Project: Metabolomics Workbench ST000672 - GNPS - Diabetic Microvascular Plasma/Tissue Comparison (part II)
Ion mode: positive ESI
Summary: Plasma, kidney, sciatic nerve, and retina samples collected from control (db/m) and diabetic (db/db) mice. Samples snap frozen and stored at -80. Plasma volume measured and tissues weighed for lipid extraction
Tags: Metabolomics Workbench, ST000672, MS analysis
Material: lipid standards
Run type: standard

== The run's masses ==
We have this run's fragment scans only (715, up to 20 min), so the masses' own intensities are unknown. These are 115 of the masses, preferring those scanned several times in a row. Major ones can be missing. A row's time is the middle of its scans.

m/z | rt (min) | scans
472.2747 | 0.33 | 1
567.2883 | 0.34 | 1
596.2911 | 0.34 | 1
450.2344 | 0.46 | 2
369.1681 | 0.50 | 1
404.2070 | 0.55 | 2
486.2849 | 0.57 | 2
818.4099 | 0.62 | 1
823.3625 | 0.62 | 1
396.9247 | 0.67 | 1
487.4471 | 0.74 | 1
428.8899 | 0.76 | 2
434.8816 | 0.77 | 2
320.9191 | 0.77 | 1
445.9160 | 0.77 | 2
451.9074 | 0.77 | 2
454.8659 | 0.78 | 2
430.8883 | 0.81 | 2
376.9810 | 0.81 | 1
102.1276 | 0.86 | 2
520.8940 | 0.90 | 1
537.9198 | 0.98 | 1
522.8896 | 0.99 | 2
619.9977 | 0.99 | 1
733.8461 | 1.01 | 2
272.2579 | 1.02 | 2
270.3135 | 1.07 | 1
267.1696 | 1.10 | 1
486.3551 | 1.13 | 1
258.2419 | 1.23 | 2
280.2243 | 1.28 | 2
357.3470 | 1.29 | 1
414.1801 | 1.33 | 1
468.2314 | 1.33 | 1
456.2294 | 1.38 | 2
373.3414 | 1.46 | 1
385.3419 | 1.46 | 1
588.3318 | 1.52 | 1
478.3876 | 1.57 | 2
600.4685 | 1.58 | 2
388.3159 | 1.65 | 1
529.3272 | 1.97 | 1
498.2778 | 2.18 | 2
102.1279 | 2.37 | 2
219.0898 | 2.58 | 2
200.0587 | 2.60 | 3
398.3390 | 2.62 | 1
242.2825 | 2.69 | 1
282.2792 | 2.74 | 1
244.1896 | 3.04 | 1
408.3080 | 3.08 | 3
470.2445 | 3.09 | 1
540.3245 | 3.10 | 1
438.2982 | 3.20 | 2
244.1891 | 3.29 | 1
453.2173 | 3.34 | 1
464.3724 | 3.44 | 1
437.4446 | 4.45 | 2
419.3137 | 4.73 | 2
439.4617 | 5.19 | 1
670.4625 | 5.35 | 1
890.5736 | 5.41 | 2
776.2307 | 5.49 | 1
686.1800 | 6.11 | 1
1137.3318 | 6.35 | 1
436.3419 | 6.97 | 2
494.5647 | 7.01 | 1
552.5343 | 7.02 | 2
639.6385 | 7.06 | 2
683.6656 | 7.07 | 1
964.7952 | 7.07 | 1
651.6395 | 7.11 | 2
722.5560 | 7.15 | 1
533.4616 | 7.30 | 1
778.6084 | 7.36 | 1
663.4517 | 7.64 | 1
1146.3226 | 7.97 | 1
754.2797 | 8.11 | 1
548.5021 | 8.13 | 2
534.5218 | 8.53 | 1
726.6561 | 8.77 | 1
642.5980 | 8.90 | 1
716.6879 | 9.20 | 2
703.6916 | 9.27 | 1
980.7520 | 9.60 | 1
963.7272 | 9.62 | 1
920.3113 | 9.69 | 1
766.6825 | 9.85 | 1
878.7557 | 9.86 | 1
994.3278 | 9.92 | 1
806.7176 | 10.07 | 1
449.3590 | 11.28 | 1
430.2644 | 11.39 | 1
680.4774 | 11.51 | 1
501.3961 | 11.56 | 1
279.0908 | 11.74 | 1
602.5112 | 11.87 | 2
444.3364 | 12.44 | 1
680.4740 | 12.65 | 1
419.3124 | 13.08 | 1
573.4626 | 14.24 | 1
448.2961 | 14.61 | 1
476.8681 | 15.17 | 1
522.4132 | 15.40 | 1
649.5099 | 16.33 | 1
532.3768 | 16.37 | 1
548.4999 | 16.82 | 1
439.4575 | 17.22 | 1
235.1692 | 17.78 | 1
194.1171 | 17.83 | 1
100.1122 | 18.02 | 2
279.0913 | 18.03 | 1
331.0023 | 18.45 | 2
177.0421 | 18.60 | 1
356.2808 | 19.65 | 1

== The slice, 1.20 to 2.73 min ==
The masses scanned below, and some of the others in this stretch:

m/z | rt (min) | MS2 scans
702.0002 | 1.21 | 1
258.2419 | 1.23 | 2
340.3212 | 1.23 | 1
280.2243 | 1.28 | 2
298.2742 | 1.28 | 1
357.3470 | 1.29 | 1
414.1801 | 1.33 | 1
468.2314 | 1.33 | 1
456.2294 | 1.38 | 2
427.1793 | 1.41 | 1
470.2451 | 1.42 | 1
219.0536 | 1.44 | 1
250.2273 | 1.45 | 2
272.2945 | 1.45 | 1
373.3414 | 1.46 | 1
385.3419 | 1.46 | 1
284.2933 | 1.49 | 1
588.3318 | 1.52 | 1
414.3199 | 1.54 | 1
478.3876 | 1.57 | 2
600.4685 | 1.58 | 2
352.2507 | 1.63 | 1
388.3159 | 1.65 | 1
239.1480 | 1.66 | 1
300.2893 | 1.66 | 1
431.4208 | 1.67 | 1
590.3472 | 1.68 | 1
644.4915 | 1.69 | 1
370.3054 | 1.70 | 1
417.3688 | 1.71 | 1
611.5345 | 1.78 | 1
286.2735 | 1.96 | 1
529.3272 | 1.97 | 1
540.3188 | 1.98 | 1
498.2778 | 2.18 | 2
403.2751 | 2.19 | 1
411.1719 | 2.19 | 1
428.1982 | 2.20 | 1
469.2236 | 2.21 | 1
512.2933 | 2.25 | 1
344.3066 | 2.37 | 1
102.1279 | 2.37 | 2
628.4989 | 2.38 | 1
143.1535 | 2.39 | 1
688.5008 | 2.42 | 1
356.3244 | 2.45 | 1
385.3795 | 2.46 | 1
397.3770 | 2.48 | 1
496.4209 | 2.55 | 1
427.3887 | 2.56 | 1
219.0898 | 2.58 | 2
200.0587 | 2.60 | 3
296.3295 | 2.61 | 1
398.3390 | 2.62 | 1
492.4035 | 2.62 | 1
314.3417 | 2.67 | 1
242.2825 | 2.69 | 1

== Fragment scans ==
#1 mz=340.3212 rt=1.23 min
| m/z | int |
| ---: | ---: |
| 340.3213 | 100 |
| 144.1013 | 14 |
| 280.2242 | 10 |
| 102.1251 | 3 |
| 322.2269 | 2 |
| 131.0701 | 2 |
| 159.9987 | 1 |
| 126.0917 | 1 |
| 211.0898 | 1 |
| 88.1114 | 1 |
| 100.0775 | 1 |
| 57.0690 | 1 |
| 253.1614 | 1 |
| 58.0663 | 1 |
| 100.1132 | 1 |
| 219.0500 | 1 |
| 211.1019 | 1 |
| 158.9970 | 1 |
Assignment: By mass alone: 88.1114 C5H14N+, 57.0690 C4H9+. No formula scored well. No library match.

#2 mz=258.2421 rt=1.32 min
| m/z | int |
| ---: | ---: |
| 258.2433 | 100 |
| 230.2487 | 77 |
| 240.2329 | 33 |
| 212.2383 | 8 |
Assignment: The ion is C15H32NO2+.
Annotated peaks:
212.2383 C14H30N+ loss of CH2O2
230.2487 C14H32NO+ loss of CO
240.2329 C15H30NO+ loss of H2O
258.2433 C15H32NO2+ precursor

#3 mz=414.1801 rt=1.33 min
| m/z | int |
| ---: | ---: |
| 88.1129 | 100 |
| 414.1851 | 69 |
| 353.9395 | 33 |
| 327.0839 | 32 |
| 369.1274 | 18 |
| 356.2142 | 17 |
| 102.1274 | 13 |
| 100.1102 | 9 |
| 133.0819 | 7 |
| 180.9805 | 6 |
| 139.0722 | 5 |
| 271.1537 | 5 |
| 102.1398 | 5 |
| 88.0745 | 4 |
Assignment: By mass alone: 102.1274 C6H16N+, 88.1129 C5H14N+. No formula scored well. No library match.

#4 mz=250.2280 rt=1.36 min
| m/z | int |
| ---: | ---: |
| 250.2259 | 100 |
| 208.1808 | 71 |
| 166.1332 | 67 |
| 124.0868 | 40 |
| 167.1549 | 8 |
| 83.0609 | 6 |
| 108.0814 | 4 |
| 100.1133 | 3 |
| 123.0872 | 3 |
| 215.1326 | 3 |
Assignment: Likely formula C15H27N3 ([M+H]+, ion C15H28N3+).
Annotated peaks:
83.0609 C4H7N2+
100.1133 C6H14N+
108.0814 C7H10N+
124.0868 C6H10N3+
166.1332 C9H16N3+ loss of C6H12
167.1549 C10H19N2+ loss of C5H9N
208.1808 C12H22N3+ loss of C3H6
250.2259 C15H28N3+ precursor

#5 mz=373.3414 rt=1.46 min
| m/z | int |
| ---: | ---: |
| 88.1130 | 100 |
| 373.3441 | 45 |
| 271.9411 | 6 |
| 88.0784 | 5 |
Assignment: By mass alone: 88.1130 C5H14N+. Ranked ion formulas (unconfirmed): C21H45N2O3+ 0.32. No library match.

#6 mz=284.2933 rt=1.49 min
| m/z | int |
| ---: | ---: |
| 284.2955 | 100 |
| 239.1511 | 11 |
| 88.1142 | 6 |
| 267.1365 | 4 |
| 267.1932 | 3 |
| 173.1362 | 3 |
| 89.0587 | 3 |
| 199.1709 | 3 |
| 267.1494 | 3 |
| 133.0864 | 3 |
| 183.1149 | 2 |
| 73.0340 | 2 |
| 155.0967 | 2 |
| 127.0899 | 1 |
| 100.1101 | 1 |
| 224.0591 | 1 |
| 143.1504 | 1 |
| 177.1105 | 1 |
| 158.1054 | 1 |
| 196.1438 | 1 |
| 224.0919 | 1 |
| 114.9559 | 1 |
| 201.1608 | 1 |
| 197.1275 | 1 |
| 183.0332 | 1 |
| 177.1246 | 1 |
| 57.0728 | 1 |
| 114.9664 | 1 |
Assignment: Best ion formula, uncertain: C18H38NO+.

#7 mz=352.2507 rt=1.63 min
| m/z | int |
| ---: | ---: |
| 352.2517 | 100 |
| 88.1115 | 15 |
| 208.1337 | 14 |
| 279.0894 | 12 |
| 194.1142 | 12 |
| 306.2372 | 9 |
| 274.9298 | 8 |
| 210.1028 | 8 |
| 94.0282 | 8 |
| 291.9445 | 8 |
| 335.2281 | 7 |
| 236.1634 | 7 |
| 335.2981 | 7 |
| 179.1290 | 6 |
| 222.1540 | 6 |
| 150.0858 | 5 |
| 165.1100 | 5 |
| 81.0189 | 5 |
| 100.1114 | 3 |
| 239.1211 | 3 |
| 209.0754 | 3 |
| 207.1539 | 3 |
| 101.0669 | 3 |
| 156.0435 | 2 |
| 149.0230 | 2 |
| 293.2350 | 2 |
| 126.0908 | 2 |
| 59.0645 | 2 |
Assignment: By mass alone: 100.1114 C6H14N+, 88.1115 C5H14N+. No formula scored well. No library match.

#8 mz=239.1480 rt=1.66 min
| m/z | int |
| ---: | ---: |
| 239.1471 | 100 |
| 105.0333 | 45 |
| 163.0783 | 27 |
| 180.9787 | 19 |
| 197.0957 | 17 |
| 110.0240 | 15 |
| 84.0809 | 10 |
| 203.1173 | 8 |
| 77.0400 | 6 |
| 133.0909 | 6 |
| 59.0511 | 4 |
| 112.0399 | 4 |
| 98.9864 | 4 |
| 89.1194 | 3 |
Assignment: By mass alone: 84.0809 C5H10N+. Commonly read as 84.0809 (lysine or pipecolate immonium), though other structures fit. No formula scored well. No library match.

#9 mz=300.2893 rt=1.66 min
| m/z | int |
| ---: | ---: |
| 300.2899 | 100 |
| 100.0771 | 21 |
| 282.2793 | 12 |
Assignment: The ion is C18H38NO2+.
Annotated peaks:
100.0771 C5H10NO+
282.2793 C18H36NO+ loss of H2O
300.2899 C18H38NO2+ precursor

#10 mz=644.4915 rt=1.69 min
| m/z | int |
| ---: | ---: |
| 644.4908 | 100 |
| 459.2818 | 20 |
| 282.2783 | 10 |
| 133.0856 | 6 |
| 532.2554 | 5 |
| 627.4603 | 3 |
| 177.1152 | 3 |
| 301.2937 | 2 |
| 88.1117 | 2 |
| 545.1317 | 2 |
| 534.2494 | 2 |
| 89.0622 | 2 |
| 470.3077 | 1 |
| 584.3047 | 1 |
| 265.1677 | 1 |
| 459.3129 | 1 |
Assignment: The ion is C32H70NO11+. Class: Organooxygen compounds.
Annotated peaks:
133.0856 C6H13O3+
282.2783 C18H36NO+
459.2818 C20H43O11+
644.4908 C32H70NO11+ precursor

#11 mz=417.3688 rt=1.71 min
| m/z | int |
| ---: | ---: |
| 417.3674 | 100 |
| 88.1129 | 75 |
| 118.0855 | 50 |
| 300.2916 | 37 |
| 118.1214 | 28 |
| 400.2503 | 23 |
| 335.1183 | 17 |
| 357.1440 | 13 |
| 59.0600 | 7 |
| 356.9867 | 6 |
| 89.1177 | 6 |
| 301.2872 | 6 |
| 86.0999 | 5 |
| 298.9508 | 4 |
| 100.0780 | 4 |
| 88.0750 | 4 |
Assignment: Best ion formula, uncertain: C23H49N2O4+. Another ion of the same compound would help confirm this.
Annotated peaks:
59.0600 C2H7N2+
88.0750 C4H10NO+
88.1129 C5H14N+
118.0855 C5H12NO2+
118.1214 C6H16NO+
300.2916 C18H38NO2+
417.3674 C23H49N2O4+ precursor

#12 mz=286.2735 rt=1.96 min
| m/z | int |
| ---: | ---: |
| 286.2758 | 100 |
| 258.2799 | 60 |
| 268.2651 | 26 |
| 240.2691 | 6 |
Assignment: Likely formula C17H35NO2 ([M+H]+, ion C17H36NO2+).
Annotated peaks:
240.2691 C16H34N+ loss of CH2O2
258.2799 C16H36NO+ loss of CO
268.2651 C17H34NO+ loss of H2O
286.2758 C17H36NO2+ precursor

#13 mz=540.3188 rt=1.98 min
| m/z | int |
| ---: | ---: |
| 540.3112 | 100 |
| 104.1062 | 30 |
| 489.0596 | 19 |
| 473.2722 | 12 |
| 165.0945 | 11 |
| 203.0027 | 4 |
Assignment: Best ion formula, uncertain: C25H49NO9P+. The selected precursor is its M+2 isotope peak.

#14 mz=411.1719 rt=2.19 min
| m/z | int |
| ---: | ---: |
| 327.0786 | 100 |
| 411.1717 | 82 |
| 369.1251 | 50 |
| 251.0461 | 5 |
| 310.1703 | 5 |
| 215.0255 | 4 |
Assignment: C24H27O4P, seen as [M+H]+. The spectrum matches Bis(2-isopropylphenyl) phenyl phosphate, c1(OP(=O)(Oc2ccccc2)Oc2ccccc2C(C)C)ccccc1C(C)C (MSI level 2).
Annotated peaks:
251.0461 C12H12O4P+
327.0786 C18H16O4P+ loss of C6H12
369.1251 C21H22O4P+ loss of C3H6
411.1717 C24H28O4P+ precursor

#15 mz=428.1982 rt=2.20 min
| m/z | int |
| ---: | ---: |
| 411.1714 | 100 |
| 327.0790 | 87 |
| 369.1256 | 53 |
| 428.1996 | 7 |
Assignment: Appears at about the same time as scan 14, and together they fit one molecule, C24H27O4P, as [M+H]+ there and [M+NH4]+ here. The ion is then C24H31NO4P+.
Ranked candidates for C24H27O4P [M+NH4]+:
0.21 Bis(2-isopropylphenyl) phenyl phosphate, CC(C)c1ccccc1OP(=O)(Oc1ccccc1)Oc1ccccc1C(C)C
0.05 phenyl bis(4-propan-2-ylphenyl) phosphate, CC(C)c1ccc(OP(=O)(Oc2ccccc2)Oc2ccc(C(C)C)cc2)cc1
0.74 something else
Annotated peaks:
327.0790 C18H16O4P+
369.1256 C21H22O4P+ loss of C3H9N
411.1714 C24H28O4P+ loss of NH3
428.1996 C24H31NO4P+ precursor

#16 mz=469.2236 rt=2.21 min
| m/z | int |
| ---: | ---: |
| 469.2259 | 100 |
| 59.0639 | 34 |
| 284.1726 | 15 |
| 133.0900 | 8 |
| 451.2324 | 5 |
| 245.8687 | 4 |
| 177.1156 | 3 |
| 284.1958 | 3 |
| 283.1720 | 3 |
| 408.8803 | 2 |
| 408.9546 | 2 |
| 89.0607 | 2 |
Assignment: The ion is C26H34N2O4P+. Another ion of the same compound would help confirm this.

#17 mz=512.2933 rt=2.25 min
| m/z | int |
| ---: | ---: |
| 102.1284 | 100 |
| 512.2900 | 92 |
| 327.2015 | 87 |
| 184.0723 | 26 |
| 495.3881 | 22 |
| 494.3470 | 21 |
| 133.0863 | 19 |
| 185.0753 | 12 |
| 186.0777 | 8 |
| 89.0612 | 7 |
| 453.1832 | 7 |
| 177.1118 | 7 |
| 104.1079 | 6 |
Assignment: By mass alone: 104.1079 C5H14NO+, 102.1284 C6H16N+, 89.0612 C4H9O2+. No formula scored well. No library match.

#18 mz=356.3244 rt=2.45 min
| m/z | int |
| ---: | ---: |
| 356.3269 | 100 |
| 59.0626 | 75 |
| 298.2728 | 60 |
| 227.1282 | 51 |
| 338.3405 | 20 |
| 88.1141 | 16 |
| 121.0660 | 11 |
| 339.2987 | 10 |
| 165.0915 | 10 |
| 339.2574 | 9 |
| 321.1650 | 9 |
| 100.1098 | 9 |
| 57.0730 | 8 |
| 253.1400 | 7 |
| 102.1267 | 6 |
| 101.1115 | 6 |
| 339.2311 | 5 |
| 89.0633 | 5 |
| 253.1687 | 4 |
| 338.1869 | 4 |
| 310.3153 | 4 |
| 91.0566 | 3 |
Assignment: Losses from the precursor: NH3 to 339.2987. By mass alone: 102.1267 C6H16N+. No formula scored well. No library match.

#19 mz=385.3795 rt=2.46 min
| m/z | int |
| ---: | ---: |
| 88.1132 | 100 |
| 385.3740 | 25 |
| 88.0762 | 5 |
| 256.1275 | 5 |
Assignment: Best ion formula, uncertain: C23H49N2O2+.
Annotated peaks:
88.0762 C4H10NO+
88.1132 C5H14N+

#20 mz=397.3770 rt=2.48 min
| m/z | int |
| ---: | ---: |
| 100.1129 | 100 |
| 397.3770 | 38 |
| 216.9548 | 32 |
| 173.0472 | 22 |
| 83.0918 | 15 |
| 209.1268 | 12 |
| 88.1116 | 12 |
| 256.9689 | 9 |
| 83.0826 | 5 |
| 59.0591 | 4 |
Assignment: By mass alone: 100.1129 C6H14N+, 88.1116 C5H14N+. No formula scored well. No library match.

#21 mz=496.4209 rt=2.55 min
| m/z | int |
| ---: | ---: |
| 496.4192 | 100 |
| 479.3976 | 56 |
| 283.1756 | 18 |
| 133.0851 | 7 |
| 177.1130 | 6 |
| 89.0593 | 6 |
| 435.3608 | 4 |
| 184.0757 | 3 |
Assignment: Likely formula C26H54O7 ([M+NH4]+, ion C26H58NO7+). Class: Organooxygen compounds.
Annotated peaks:
283.1756 C12H27O7+
479.3976 C26H55O7+ loss of NH3
496.4192 C26H58NO7+ precursor

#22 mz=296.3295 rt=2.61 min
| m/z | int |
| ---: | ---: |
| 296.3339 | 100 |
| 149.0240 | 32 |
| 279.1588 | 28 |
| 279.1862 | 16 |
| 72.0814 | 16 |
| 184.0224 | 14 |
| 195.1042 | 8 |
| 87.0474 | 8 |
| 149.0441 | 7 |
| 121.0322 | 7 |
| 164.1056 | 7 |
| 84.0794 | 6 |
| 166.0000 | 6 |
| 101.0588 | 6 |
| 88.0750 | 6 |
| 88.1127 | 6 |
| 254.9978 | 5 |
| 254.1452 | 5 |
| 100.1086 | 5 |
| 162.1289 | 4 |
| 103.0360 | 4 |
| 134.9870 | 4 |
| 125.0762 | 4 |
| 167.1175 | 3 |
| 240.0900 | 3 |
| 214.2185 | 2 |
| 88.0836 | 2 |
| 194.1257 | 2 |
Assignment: The ion is C20H42N+. Another ion of the same compound would help confirm this.

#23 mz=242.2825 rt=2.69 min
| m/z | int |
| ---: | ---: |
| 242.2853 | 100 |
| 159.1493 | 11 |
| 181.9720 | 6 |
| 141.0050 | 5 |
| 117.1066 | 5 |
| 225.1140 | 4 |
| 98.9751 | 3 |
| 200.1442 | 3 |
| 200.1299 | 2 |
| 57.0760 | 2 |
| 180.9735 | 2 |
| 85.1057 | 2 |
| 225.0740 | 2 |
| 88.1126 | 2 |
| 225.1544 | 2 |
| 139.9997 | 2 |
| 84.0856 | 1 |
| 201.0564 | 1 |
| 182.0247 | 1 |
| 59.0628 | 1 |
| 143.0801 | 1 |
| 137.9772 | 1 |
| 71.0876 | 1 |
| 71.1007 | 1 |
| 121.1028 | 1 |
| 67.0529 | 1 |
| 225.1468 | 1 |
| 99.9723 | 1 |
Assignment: By mass alone: 88.1126 C5H14N+. No formula scored well. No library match.

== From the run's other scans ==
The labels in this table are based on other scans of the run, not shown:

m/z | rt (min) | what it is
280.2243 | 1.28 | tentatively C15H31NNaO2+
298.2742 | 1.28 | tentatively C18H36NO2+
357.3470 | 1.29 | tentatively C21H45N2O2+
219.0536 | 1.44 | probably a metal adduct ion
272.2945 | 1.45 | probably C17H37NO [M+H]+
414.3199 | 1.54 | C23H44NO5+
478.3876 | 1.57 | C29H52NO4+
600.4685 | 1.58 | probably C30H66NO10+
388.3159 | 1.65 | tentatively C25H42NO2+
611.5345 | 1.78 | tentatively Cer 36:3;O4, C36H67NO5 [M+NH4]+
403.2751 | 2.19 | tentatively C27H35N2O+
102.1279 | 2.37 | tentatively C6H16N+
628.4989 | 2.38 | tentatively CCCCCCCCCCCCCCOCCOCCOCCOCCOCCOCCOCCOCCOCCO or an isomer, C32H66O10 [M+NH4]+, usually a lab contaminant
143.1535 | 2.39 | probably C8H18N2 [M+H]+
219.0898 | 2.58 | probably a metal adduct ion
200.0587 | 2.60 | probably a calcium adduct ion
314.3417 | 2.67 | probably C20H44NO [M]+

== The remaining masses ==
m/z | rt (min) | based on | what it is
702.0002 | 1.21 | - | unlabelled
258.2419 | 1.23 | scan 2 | C15H32NO2+
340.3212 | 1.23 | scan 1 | unlabelled
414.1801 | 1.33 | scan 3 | unlabelled
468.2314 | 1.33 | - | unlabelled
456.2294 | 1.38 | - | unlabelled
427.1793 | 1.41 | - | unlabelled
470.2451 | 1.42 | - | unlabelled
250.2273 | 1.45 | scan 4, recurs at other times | probably C15H27N3 [M+H]+ (perhaps background, or a peak's tail)
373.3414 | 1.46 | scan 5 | unlabelled
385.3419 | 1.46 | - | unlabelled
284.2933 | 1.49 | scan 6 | tentatively C18H38NO+
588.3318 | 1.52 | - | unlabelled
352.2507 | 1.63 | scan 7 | unlabelled
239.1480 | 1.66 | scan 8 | unlabelled
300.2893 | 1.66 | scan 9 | C18H38NO2+
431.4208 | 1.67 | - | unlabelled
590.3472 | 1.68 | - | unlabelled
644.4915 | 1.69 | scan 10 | C32H70NO11+
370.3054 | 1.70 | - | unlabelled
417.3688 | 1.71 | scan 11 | tentatively C23H49N2O4+
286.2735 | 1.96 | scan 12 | probably C17H35NO2 [M+H]+
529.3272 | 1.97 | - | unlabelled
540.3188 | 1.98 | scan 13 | perhaps an isotope peak of C25H49NO9P+
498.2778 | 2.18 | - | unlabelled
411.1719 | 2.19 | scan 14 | putatively Bis(2-isopropylphenyl) phenyl phosphate, C24H27O4P [M+H]+, usually a lab contaminant
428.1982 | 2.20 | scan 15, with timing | probably [M+NH4]+ of the molecule that gives 411.1719 (putatively Bis(2-isopropylphenyl) phenyl phosphate), usually a lab contaminant
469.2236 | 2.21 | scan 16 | probably C26H34N2O4P+
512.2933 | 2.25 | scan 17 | unlabelled
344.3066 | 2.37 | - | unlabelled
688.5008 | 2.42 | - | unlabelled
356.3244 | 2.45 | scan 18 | unlabelled
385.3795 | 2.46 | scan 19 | tentatively C23H49N2O2+
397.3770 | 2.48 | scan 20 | unlabelled
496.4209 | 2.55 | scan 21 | probably C26H54O7 [M+NH4]+
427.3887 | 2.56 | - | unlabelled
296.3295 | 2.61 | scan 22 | probably C20H42N+
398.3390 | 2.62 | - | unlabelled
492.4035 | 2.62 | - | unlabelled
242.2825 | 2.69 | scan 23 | unlabelled

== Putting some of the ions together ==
- At 2.19 min, 2 masses probably come from one molecule, putatively Bis(2-isopropylphenyl) phenyl phosphate (C24H27O4P), usually a lab contaminant: 411.1719 [M+H]+ and 428.1982 [M+NH4]+.